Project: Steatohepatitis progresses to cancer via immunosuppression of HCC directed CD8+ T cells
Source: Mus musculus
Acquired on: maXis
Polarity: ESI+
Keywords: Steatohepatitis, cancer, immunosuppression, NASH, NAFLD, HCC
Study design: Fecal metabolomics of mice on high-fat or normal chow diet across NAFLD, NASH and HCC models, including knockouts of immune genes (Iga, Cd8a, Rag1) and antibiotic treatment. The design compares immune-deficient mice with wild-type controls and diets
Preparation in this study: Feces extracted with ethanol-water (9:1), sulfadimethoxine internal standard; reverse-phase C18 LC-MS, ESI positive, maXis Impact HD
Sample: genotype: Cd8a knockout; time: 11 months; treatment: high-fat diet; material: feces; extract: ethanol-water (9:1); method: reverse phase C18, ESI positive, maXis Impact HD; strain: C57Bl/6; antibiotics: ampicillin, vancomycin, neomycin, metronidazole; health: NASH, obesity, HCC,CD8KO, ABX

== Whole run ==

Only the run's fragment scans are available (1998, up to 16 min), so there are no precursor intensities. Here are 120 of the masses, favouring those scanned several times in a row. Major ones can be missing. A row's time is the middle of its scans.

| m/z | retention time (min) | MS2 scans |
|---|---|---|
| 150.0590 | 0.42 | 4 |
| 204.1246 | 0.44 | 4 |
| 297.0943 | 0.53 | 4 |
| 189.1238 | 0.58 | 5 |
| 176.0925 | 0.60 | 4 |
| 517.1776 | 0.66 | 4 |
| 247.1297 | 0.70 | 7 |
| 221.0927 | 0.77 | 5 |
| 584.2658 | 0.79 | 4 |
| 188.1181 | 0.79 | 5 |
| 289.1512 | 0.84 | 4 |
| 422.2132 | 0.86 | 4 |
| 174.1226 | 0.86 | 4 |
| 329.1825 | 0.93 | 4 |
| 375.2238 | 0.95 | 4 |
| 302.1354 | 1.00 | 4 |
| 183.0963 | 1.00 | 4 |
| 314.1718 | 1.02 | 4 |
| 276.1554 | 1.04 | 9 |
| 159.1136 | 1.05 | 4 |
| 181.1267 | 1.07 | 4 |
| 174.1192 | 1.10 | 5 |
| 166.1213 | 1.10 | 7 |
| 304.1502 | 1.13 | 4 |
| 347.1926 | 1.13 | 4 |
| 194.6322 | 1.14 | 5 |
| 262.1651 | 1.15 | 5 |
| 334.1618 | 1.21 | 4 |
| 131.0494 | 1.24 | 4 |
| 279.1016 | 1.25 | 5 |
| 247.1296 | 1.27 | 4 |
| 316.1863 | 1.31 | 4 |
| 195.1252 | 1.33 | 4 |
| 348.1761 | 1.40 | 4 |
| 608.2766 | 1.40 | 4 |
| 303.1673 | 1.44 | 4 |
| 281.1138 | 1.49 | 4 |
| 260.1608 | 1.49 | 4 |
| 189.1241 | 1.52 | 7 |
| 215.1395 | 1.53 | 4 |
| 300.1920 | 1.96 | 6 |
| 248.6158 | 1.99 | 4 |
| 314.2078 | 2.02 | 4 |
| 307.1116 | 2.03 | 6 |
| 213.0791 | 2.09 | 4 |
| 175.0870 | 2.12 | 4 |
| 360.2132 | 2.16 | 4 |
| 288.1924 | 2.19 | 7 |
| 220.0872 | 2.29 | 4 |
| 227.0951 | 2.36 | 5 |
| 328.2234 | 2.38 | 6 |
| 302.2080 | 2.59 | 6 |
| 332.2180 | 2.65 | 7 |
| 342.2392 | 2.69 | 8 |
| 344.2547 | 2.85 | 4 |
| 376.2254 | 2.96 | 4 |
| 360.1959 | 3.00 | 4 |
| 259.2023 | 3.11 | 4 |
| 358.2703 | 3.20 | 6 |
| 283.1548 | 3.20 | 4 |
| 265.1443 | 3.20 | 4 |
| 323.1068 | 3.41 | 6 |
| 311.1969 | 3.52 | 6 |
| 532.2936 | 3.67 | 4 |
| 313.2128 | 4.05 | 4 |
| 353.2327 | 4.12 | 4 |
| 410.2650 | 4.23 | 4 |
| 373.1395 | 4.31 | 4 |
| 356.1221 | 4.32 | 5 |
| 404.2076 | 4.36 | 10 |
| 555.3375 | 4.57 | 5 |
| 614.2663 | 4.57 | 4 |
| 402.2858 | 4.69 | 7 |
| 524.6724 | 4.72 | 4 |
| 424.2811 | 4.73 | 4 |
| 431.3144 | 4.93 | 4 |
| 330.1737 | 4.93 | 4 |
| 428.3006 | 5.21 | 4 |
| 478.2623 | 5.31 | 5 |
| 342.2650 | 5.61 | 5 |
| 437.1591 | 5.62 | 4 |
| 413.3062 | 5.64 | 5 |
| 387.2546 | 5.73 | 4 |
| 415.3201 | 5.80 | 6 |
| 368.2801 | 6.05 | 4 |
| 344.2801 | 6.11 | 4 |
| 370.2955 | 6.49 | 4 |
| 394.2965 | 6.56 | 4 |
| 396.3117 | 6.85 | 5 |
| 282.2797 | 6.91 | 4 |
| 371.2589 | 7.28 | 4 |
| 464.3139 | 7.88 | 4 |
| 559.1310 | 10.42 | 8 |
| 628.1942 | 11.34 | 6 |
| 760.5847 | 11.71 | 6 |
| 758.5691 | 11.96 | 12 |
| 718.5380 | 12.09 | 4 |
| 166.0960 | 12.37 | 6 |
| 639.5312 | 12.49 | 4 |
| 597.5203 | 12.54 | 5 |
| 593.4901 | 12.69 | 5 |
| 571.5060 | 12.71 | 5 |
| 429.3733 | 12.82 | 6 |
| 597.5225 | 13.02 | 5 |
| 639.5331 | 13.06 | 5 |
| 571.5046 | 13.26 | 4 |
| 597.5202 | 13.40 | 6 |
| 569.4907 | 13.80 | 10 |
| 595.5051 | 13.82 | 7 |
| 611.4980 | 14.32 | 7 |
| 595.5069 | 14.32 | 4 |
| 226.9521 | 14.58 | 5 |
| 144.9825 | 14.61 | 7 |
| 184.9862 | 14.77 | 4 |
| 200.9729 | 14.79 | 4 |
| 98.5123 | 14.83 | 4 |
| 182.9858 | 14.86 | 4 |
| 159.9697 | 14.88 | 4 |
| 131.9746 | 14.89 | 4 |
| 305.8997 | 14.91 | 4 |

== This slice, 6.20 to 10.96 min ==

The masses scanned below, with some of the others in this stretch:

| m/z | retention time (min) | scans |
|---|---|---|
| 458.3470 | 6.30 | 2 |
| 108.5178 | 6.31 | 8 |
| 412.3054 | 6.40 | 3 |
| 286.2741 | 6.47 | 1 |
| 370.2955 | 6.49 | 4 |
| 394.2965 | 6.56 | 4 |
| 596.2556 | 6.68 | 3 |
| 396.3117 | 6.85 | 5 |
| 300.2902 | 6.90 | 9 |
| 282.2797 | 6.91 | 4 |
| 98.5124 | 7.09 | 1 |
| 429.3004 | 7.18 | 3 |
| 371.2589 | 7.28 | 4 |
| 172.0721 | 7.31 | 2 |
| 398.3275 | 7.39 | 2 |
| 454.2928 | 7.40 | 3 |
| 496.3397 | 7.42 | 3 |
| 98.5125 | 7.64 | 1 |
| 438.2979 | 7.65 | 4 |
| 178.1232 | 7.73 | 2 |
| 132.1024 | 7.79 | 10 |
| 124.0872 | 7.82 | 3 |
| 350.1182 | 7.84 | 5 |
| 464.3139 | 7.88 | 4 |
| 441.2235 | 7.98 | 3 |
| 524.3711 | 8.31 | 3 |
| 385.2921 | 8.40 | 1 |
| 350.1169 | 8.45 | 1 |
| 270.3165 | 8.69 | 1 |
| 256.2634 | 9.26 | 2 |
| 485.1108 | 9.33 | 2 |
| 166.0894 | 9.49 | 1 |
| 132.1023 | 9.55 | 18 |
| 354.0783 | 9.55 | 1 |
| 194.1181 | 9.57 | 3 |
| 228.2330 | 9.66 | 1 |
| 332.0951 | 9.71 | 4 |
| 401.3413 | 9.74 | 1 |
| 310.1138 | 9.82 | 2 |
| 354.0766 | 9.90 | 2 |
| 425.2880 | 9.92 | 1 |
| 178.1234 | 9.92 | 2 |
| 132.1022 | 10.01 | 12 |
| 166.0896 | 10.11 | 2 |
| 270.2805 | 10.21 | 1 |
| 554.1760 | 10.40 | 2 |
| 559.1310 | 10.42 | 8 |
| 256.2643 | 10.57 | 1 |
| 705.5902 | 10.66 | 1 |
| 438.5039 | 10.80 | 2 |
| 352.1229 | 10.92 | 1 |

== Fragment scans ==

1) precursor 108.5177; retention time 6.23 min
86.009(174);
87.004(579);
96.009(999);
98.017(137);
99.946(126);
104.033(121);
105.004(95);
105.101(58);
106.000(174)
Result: Unknown.

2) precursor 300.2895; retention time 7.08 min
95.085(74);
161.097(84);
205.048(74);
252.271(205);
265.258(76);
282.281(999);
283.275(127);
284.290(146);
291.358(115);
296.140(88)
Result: Composition C18H38NO2+; not identified further. Estimated probability 1.00.
Fragment ions: m/z 282.281 C18H36NO+ (loss of H2O); m/z 252.271 C17H34N+ (loss of CH4O2); m/z 95.085 C7H11+

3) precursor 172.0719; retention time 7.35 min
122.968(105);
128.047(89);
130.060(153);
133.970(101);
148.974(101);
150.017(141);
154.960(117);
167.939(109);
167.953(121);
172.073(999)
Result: Ion formula probably C6H10N3O3+. This scan alone may not settle the call.

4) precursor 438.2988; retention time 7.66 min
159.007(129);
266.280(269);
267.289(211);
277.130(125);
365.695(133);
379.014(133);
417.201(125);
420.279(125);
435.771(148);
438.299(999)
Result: Composition C21H45NO6P+; not identified further. This scan alone may not settle the call.

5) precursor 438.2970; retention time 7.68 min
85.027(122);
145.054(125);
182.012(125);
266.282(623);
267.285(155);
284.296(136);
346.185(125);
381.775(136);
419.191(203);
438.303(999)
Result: Composition C21H45NO6P+; not identified further. This scan alone may not settle the call.

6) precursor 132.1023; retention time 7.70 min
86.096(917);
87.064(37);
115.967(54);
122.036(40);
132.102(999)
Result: [M+H]+ of C6H13NO2; a weak lead is Leucine, CC(C)CC(N)C(=O)O or something close to it. Estimated probability 0.63.
Fragment ions: m/z 132.102 C6H14NO2+ (precursor); m/z 86.096 C5H12N+ (loss of CH2O2)

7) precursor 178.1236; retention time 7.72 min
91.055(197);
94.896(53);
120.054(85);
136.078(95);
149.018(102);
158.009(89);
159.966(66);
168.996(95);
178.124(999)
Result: Ion formula probably C11H16NO+. This scan alone may not settle the call.

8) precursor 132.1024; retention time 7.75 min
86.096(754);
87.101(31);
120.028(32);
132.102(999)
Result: [M+H]+ of C6H13NO2; a weak lead is Leucine, CC(C)CC(N)C(=O)O or something close to it. This scan alone may not settle the call. Estimated probability 0.57.
Fragment ions: m/z 132.102 C6H14NO2+ (precursor); m/z 86.096 C5H12N+ (loss of CH2O2)

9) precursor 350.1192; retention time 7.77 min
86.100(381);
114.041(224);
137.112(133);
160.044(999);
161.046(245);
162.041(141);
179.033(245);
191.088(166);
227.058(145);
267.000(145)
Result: [M+H]+ of C16H19N3O4S; a weak lead is Ampicillin, CC1(C)SC2C(NC(=O)C(N)c3ccccc3)C(=O)N2C1C(=O)O or something close to it. Estimated probability 0.61.
Fragment ions: m/z 191.088 C12H15S+; m/z 179.033 C9H7O4+; m/z 160.044 C6H10NO2S+

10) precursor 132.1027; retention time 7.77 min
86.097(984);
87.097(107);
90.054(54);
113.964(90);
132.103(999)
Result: [M+H]+ of C6H13NO2; a weak lead is Leucine, CC(C)CC(N)C(=O)O or something close to it. Estimated probability 0.61.
Fragment ions: m/z 132.103 C6H14NO2+ (precursor); m/z 90.054 C3H8NO2+ (loss of C3H6); m/z 86.097 C5H12N+ (loss of CH2O2)

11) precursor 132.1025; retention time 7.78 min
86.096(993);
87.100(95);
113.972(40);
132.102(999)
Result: [M+H]+ of C6H13NO2; a weak lead is Leucine, CC(C)CC(N)C(=O)O or something close to it. Estimated probability 0.64. Class: Carboxylic acids and derivatives.
Fragment ions: m/z 132.102 C6H14NO2+ (precursor); m/z 86.096 C5H12N+ (loss of CH2O2)

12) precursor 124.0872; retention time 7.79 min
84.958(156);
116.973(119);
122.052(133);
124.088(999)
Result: Ion formula probably C6H10N3+.

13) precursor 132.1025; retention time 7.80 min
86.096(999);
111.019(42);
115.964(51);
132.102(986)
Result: [M+H]+ of C6H13NO2; a weak lead is Leucine, CC(C)CC(N)C(=O)O or something close to it. Estimated probability 0.64.
Fragment ions: m/z 132.102 C6H14NO2+ (precursor); m/z 86.096 C5H12N+ (loss of CH2O2)

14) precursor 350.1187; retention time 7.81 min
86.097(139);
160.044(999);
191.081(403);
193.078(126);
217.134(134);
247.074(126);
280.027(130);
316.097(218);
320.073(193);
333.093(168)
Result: [M+H]+ of C16H19N3O4S; a weak lead is Ampicillin, CC1(C)SC2C(NC(=O)C(N)c3ccccc3)C(=O)N2C1C(=O)O or something close to it. Estimated probability 0.57.
Fragment ions: m/z 333.093 C16H17N2O4S+ (loss of NH3); m/z 320.073 C14H14N3O4S+ (loss of C2H6); m/z 247.074 C9H15N2O4S+; m/z 217.134 C13H17N2O+; m/z 191.081 C10H11N2O2+; m/z 160.044 C6H10NO2S+; m/z 86.097 C5H12N+

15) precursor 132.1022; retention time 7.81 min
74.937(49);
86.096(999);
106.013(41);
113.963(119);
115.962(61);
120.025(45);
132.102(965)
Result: [M+H]+ of C6H13NO2; a weak lead is Leucine, CC(C)CC(N)C(=O)O or something close to it. This scan alone may not settle the call. Estimated probability 0.57.
Fragment ions: m/z 132.102 C6H14NO2+ (precursor); m/z 86.096 C5H12N+ (loss of CH2O2)

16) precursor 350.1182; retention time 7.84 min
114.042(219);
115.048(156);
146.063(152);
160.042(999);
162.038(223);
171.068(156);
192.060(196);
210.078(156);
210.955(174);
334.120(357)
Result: [M+H]+ of C16H19N3O4S; a weak lead is Ampicillin, CC1(C)SC2C(NC(=O)C(N)c3ccccc3)C(=O)N2C1C(=O)O or something close to it. Estimated probability 0.57.
Fragment ions: m/z 192.060 C9H10N3S+; m/z 162.038 C9H8NS+; m/z 160.042 C6H10NO2S+; m/z 146.063 C6H12NOS+

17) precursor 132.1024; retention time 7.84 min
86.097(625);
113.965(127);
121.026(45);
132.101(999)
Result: [M+H]+ of C6H13NO2; a weak lead is Leucine, CC(C)CC(N)C(=O)O or something close to it. Estimated probability 0.59.
Fragment ions: m/z 132.101 C6H14NO2+ (precursor); m/z 86.097 C5H12N+ (loss of CH2O2)

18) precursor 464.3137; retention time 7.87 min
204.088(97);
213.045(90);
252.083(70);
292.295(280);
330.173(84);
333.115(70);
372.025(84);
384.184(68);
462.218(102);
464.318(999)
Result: Composition C23H47NO6P+; not identified further. This scan alone may not settle the call.

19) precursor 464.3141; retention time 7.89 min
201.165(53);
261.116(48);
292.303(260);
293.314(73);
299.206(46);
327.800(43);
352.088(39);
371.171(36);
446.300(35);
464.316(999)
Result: Composition C23H47NO6P+; not identified further. This scan alone may not settle the call.

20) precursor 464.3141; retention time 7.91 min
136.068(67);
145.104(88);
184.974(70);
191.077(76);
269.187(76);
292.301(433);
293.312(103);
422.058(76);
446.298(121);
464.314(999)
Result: Composition C23H47NO6P+; not identified further. This scan alone may not settle the call.

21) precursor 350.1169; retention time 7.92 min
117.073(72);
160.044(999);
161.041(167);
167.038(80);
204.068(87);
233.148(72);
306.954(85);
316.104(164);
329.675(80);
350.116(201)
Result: Ion formula probably C16H20N3O4S+. Estimated probability 0.69.
Fragment ions: m/z 350.116 C16H20N3O4S+ (precursor); m/z 204.068 C8H14NO3S+; m/z 167.038 C5H11O4S+; m/z 161.041 C10H9S+; m/z 160.044 C6H10NO2S+; m/z 117.073 C6H13S+
Ranked candidates for C16H19N3O4S [M+H]+: Ampicillin, CC1(C)SC2C(NC(=O)C(N)c3ccccc3)C(=O)N2C1C(=O)O, p=25%; CC1(C)SC(C2NC(=O)C(c3ccccc3)NC2=O)NC1C(=O)O, p=4%; Penicillin T, CC1(C)SC2C(NC(=O)Cc3ccc(N)cc3)C(=O)N2C1C(=O)O, p=4%; none of these, p=67%

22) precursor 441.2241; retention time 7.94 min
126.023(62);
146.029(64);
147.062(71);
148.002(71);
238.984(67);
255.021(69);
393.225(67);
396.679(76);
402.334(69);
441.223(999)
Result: Ion formula probably C24H34NaO6+. This scan alone may not settle the call.

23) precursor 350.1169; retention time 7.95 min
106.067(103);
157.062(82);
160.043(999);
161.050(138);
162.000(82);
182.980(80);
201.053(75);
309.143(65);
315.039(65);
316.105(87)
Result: [M+H]+ of C16H19N3O4S; a weak lead is Ampicillin, CC1(C)SC2C(NC(=O)C(N)c3ccccc3)C(=O)N2C1C(=O)O or something close to it. Estimated probability 0.58.
Fragment ions: m/z 160.043 C6H10NO2S+; m/z 157.062 C6H9N2O3+

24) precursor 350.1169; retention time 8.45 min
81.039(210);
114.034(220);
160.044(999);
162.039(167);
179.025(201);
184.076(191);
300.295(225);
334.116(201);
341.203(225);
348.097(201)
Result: [M+H]+ of C16H19N3O4S; a weak lead is Ampicillin, CC1(C)SC2C(NC(=O)C(N)c3ccccc3)C(=O)N2C1C(=O)O or something close to it. Estimated probability 0.57.
Fragment ions: m/z 160.044 C6H10NO2S+

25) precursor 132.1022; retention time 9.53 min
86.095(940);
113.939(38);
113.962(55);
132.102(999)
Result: [M+H]+ of C6H13NO2; a weak lead is Leucine, CC(C)CC(N)C(=O)O or something close to it. Estimated probability 0.61.
Fragment ions: m/z 132.102 C6H14NO2+ (precursor); m/z 86.095 C5H12N+ (loss of CH2O2)

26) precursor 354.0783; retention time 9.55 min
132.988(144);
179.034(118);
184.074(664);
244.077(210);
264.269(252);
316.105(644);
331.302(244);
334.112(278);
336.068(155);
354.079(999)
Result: Precursor loses H2O to 336.068.

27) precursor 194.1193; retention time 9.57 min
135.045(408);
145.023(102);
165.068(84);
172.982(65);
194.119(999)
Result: Composition C11H16NO2+; not identified further. This scan alone may not settle the call. Estimated probability 0.97.
Fragment ions: m/z 194.119 C11H16NO2+ (precursor); m/z 135.045 C8H7O2+ (loss of C3H9N)

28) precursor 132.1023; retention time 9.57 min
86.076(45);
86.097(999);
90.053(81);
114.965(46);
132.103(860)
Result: Ion C6H14NO2+, likely [M+H]+ of C6H13NO2; structure open. This scan alone may not settle the call. Estimated probability 0.88.
Fragment ions: m/z 132.103 C6H14NO2+ (precursor); m/z 90.053 C3H8NO2+ (loss of C3H6); m/z 86.097 C5H12N+ (loss of CH2O2)
Ranked candidates for C6H13NO2 [M+H]+: Leucine, CC(C)CC(N)C(=O)O, p=31%; none of these, p=69%

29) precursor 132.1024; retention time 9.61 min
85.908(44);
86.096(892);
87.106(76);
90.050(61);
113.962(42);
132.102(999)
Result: Ion C6H14NO2+, likely [M+H]+ of C6H13NO2; structure open. This scan alone may not settle the call. Estimated probability 0.93.
Fragment ions: m/z 132.102 C6H14NO2+ (precursor); m/z 86.096 C5H12N+ (loss of CH2O2)
Ranked candidates for C6H13NO2 [M+H]+: Leucine, CC(C)CC(N)C(=O)O, p=45%; 2-(propylamino)propanoic acid, CCCNC(C)C(=O)O, p=4%; 2-(propan-2-ylamino)propanoic acid, CC(C)NC(C)C(=O)O, p=3%; none of these, p=48%

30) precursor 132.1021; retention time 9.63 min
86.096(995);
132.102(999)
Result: [M+H]+ of C6H13NO2; a weak lead is Leucine, CC(C)CC(N)C(=O)O or something close to it. Estimated probability 0.63. Class: Carboxylic acids and derivatives.
Fragment ions: m/z 132.102 C6H14NO2+ (precursor); m/z 86.096 C5H12N+ (loss of CH2O2)

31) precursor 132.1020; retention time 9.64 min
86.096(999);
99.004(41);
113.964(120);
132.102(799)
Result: [M+H]+ of C6H13NO2; a weak lead is Leucine, CC(C)CC(N)C(=O)O or something close to it. Estimated probability 0.61.
Fragment ions: m/z 132.102 C6H14NO2+ (precursor); m/z 86.096 C5H12N+ (loss of CH2O2)

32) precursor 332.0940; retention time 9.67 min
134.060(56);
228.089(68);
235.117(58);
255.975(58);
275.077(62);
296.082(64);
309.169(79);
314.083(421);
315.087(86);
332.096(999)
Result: Ion formula probably C11H19NNaO9+. Estimated probability 0.63.
Fragment ions: m/z 332.096 C11H19NNaO9+ (precursor); m/z 314.083 C11H17NNaO8+ (loss of H2O); m/z 275.077 C11H15O8+; m/z 235.117 C10H19O6+ (loss of CNNaO3); m/z 228.089 C10H14NO5+; m/z 134.060 C8H8NO+
Ranked candidates for C11H19NO9 [M+Na]+: N-acetylneuraminate, CC(=O)NC1C(O)CC(O)(C(=O)O)OC1C(O)C(O)CO, p=23%; none of these, p=77%

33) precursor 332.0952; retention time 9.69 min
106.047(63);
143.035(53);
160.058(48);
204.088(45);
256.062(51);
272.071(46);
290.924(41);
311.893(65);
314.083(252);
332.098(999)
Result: Ion formula probably C11H19NNaO9+.

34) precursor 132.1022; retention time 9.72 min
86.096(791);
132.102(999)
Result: Ion C6H14NO2+, likely [M+H]+ of C6H13NO2; structure open. Estimated probability 0.88.
Fragment ions: m/z 132.102 C6H14NO2+ (precursor); m/z 86.096 C5H12N+ (loss of CH2O2)
Ranked candidates for C6H13NO2 [M+H]+: 2-(ethylamino)butanoic acid, CCNC(CC)C(=O)O, p=15%; Isoleucine, CCC(C)C(N)C(=O)O, p=6%; Leucine, CC(C)CC(N)C(=O)O, p=6%; none of these, p=73%

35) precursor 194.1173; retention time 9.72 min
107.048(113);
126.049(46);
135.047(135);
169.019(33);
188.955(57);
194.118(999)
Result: Composition C11H16NO2+; not identified further.

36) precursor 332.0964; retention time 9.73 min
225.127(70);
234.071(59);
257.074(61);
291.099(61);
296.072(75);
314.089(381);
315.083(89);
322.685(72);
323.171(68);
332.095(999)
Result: Ion formula probably C11H19NNaO9+. This scan alone may not settle the call.

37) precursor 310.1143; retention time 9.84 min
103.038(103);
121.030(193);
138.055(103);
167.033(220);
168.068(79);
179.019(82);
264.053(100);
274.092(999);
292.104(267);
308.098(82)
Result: [M+H]+ of C11H19NO9; a weak lead is N-acetylneuraminate, CC(=O)NC1C(O)CC(O)(C(=O)O)OC1C(O)C(O)CO or something close to it. Estimated probability 0.69. Class: Organooxygen compounds.
Fragment ions: m/z 292.104 C11H18NO8+ (loss of H2O); m/z 274.092 C11H16NO7+ (loss of 2 H2O); m/z 179.019 C5H7O7+; m/z 167.033 C8H7O4+; m/z 138.055 C7H8NO2+; m/z 103.038 C4H7O3+
Ranked candidates for C11H19NO9 [M+H]+: N-acetylneuraminate, CC(=O)NC1C(O)CC(O)(C(=O)O)OC1C(O)C(O)CO, p=34%; CC(=O)NC(C(O)C(O)CO)C1OC(O)(C(=O)O)CC1O, p=16%; Aceneuramic acid, CC(=O)NC(C(O)CC(=O)C(=O)O)C(O)C(O)C(O)CO, p=13%; CC(=O)NC1C(O)CC2(OC1C(O)C(O)CO)OC2(O)O, p=9%; none of these, p=28%

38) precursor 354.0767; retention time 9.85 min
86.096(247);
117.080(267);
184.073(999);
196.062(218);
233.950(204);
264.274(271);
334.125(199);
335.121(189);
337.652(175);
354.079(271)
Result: Low-mass fragments fit 86.096 C5H12N+. Tentative formulas, best first: C14H16N3O6S+, score 0.19.

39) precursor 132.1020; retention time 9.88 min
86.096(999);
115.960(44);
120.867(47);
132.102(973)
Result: [M+H]+ of C6H13NO2; a weak lead is Leucine, CC(C)CC(N)C(=O)O or something close to it. Estimated probability 0.51.
Fragment ions: m/z 132.102 C6H14NO2+ (precursor); m/z 86.096 C5H12N+ (loss of CH2O2)

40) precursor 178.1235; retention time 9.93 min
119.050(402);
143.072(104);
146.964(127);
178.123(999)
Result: Ion formula probably C11H16NO+. Estimated probability 0.61.
Fragment ions: m/z 178.123 C11H16NO+ (precursor); m/z 119.050 C8H7O+ (loss of C3H9N)

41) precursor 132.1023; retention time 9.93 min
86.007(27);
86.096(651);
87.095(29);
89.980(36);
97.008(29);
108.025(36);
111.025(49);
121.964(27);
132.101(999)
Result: Ion C6H14NO2+, likely [M+H]+ of C6H13NO2; structure open. This scan alone may not settle the call. Estimated probability 0.92.
Fragment ions: m/z 132.101 C6H14NO2+ (precursor); m/z 86.096 C5H12N+ (loss of CH2O2)
Ranked candidates for C6H13NO2 [M+H]+: 2-(propylamino)propanoic acid, CCCNC(C)C(=O)O, p=9%; Leucine, CC(C)CC(N)C(=O)O, p=8%; none of these, p=83%

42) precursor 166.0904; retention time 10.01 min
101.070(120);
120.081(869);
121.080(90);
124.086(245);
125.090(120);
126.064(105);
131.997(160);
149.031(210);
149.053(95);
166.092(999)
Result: Unknown.

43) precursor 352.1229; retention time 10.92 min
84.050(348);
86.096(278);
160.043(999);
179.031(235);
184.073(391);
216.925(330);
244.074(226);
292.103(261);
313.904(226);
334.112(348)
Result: Precursor loses H2O to 334.112, C2H4O2 to 292.103. Low-mass fragments fit 86.096 C5H12N+.

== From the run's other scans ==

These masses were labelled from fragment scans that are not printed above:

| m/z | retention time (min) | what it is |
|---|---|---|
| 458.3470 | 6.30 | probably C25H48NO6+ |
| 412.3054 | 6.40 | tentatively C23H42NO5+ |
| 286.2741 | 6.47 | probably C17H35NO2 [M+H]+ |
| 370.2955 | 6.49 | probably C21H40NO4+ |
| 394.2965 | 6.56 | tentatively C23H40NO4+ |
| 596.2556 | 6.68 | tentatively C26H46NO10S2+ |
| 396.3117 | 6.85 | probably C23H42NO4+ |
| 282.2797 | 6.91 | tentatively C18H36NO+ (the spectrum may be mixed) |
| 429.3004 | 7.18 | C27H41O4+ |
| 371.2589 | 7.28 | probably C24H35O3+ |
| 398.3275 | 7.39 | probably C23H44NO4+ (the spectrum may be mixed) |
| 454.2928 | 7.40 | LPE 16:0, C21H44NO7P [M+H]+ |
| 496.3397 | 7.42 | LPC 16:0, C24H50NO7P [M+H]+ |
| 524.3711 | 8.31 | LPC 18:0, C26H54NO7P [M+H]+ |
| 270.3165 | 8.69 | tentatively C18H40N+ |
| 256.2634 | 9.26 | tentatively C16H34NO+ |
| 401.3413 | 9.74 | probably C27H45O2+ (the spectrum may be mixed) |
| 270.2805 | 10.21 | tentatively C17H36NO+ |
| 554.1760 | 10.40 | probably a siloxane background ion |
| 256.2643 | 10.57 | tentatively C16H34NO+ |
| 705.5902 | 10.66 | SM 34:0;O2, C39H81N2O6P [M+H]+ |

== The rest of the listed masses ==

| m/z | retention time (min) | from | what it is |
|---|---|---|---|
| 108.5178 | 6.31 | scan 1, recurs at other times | no label (perhaps background, or a peak's tail) |
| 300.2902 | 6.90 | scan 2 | C18H38NO2+ |
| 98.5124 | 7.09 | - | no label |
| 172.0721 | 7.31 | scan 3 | tentatively C6H10N3O3+ |
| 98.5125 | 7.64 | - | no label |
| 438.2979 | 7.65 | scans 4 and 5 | probably C21H45NO6P+ |
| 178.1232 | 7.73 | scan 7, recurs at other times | tentatively C11H16NO+ (perhaps background, or a peak's tail) |
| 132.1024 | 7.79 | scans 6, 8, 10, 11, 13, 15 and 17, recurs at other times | tentatively Leucine or an isomer, C6H13NO2 [M+H]+ (perhaps background, or a peak's tail) |
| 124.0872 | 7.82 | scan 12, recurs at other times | tentatively C6H10N3+ (perhaps background, or a peak's tail) |
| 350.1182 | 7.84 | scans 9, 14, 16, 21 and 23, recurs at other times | tentatively Ampicillin or an isomer, C16H19N3O4S [M+H]+ (perhaps background, or a peak's tail) |
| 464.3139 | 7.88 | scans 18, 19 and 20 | probably C23H47NO6P+ |
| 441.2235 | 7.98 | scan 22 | tentatively C24H34NaO6+ |
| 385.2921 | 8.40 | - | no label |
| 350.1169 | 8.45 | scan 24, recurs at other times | tentatively Ampicillin or an isomer, C16H19N3O4S [M+H]+ (perhaps background, or a peak's tail) |
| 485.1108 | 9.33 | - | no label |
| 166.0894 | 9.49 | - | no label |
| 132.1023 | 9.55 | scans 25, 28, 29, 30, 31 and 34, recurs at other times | tentatively Leucine or an isomer, C6H13NO2 [M+H]+ (perhaps background, or a peak's tail) |
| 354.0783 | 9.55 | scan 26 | no label |
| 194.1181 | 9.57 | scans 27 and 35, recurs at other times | probably C11H16NO2+ (perhaps background, or a peak's tail) |
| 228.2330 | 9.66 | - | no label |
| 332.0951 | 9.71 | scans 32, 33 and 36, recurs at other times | tentatively C11H19NNaO9+ (perhaps background, or a peak's tail) |
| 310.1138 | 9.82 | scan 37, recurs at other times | tentatively N-acetylneuraminate or an isomer, C11H19NO9 [M+H]+ (perhaps background, or a peak's tail) |
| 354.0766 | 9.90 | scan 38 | no label |
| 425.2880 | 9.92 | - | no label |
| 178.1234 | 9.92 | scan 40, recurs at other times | tentatively C11H16NO+ (perhaps background, or a peak's tail) |
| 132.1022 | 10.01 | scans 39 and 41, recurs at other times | tentatively Leucine or an isomer, C6H13NO2 [M+H]+ (perhaps background, or a peak's tail) |
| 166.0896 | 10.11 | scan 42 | no label |
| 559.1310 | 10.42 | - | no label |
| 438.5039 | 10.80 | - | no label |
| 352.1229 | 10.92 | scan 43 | no label |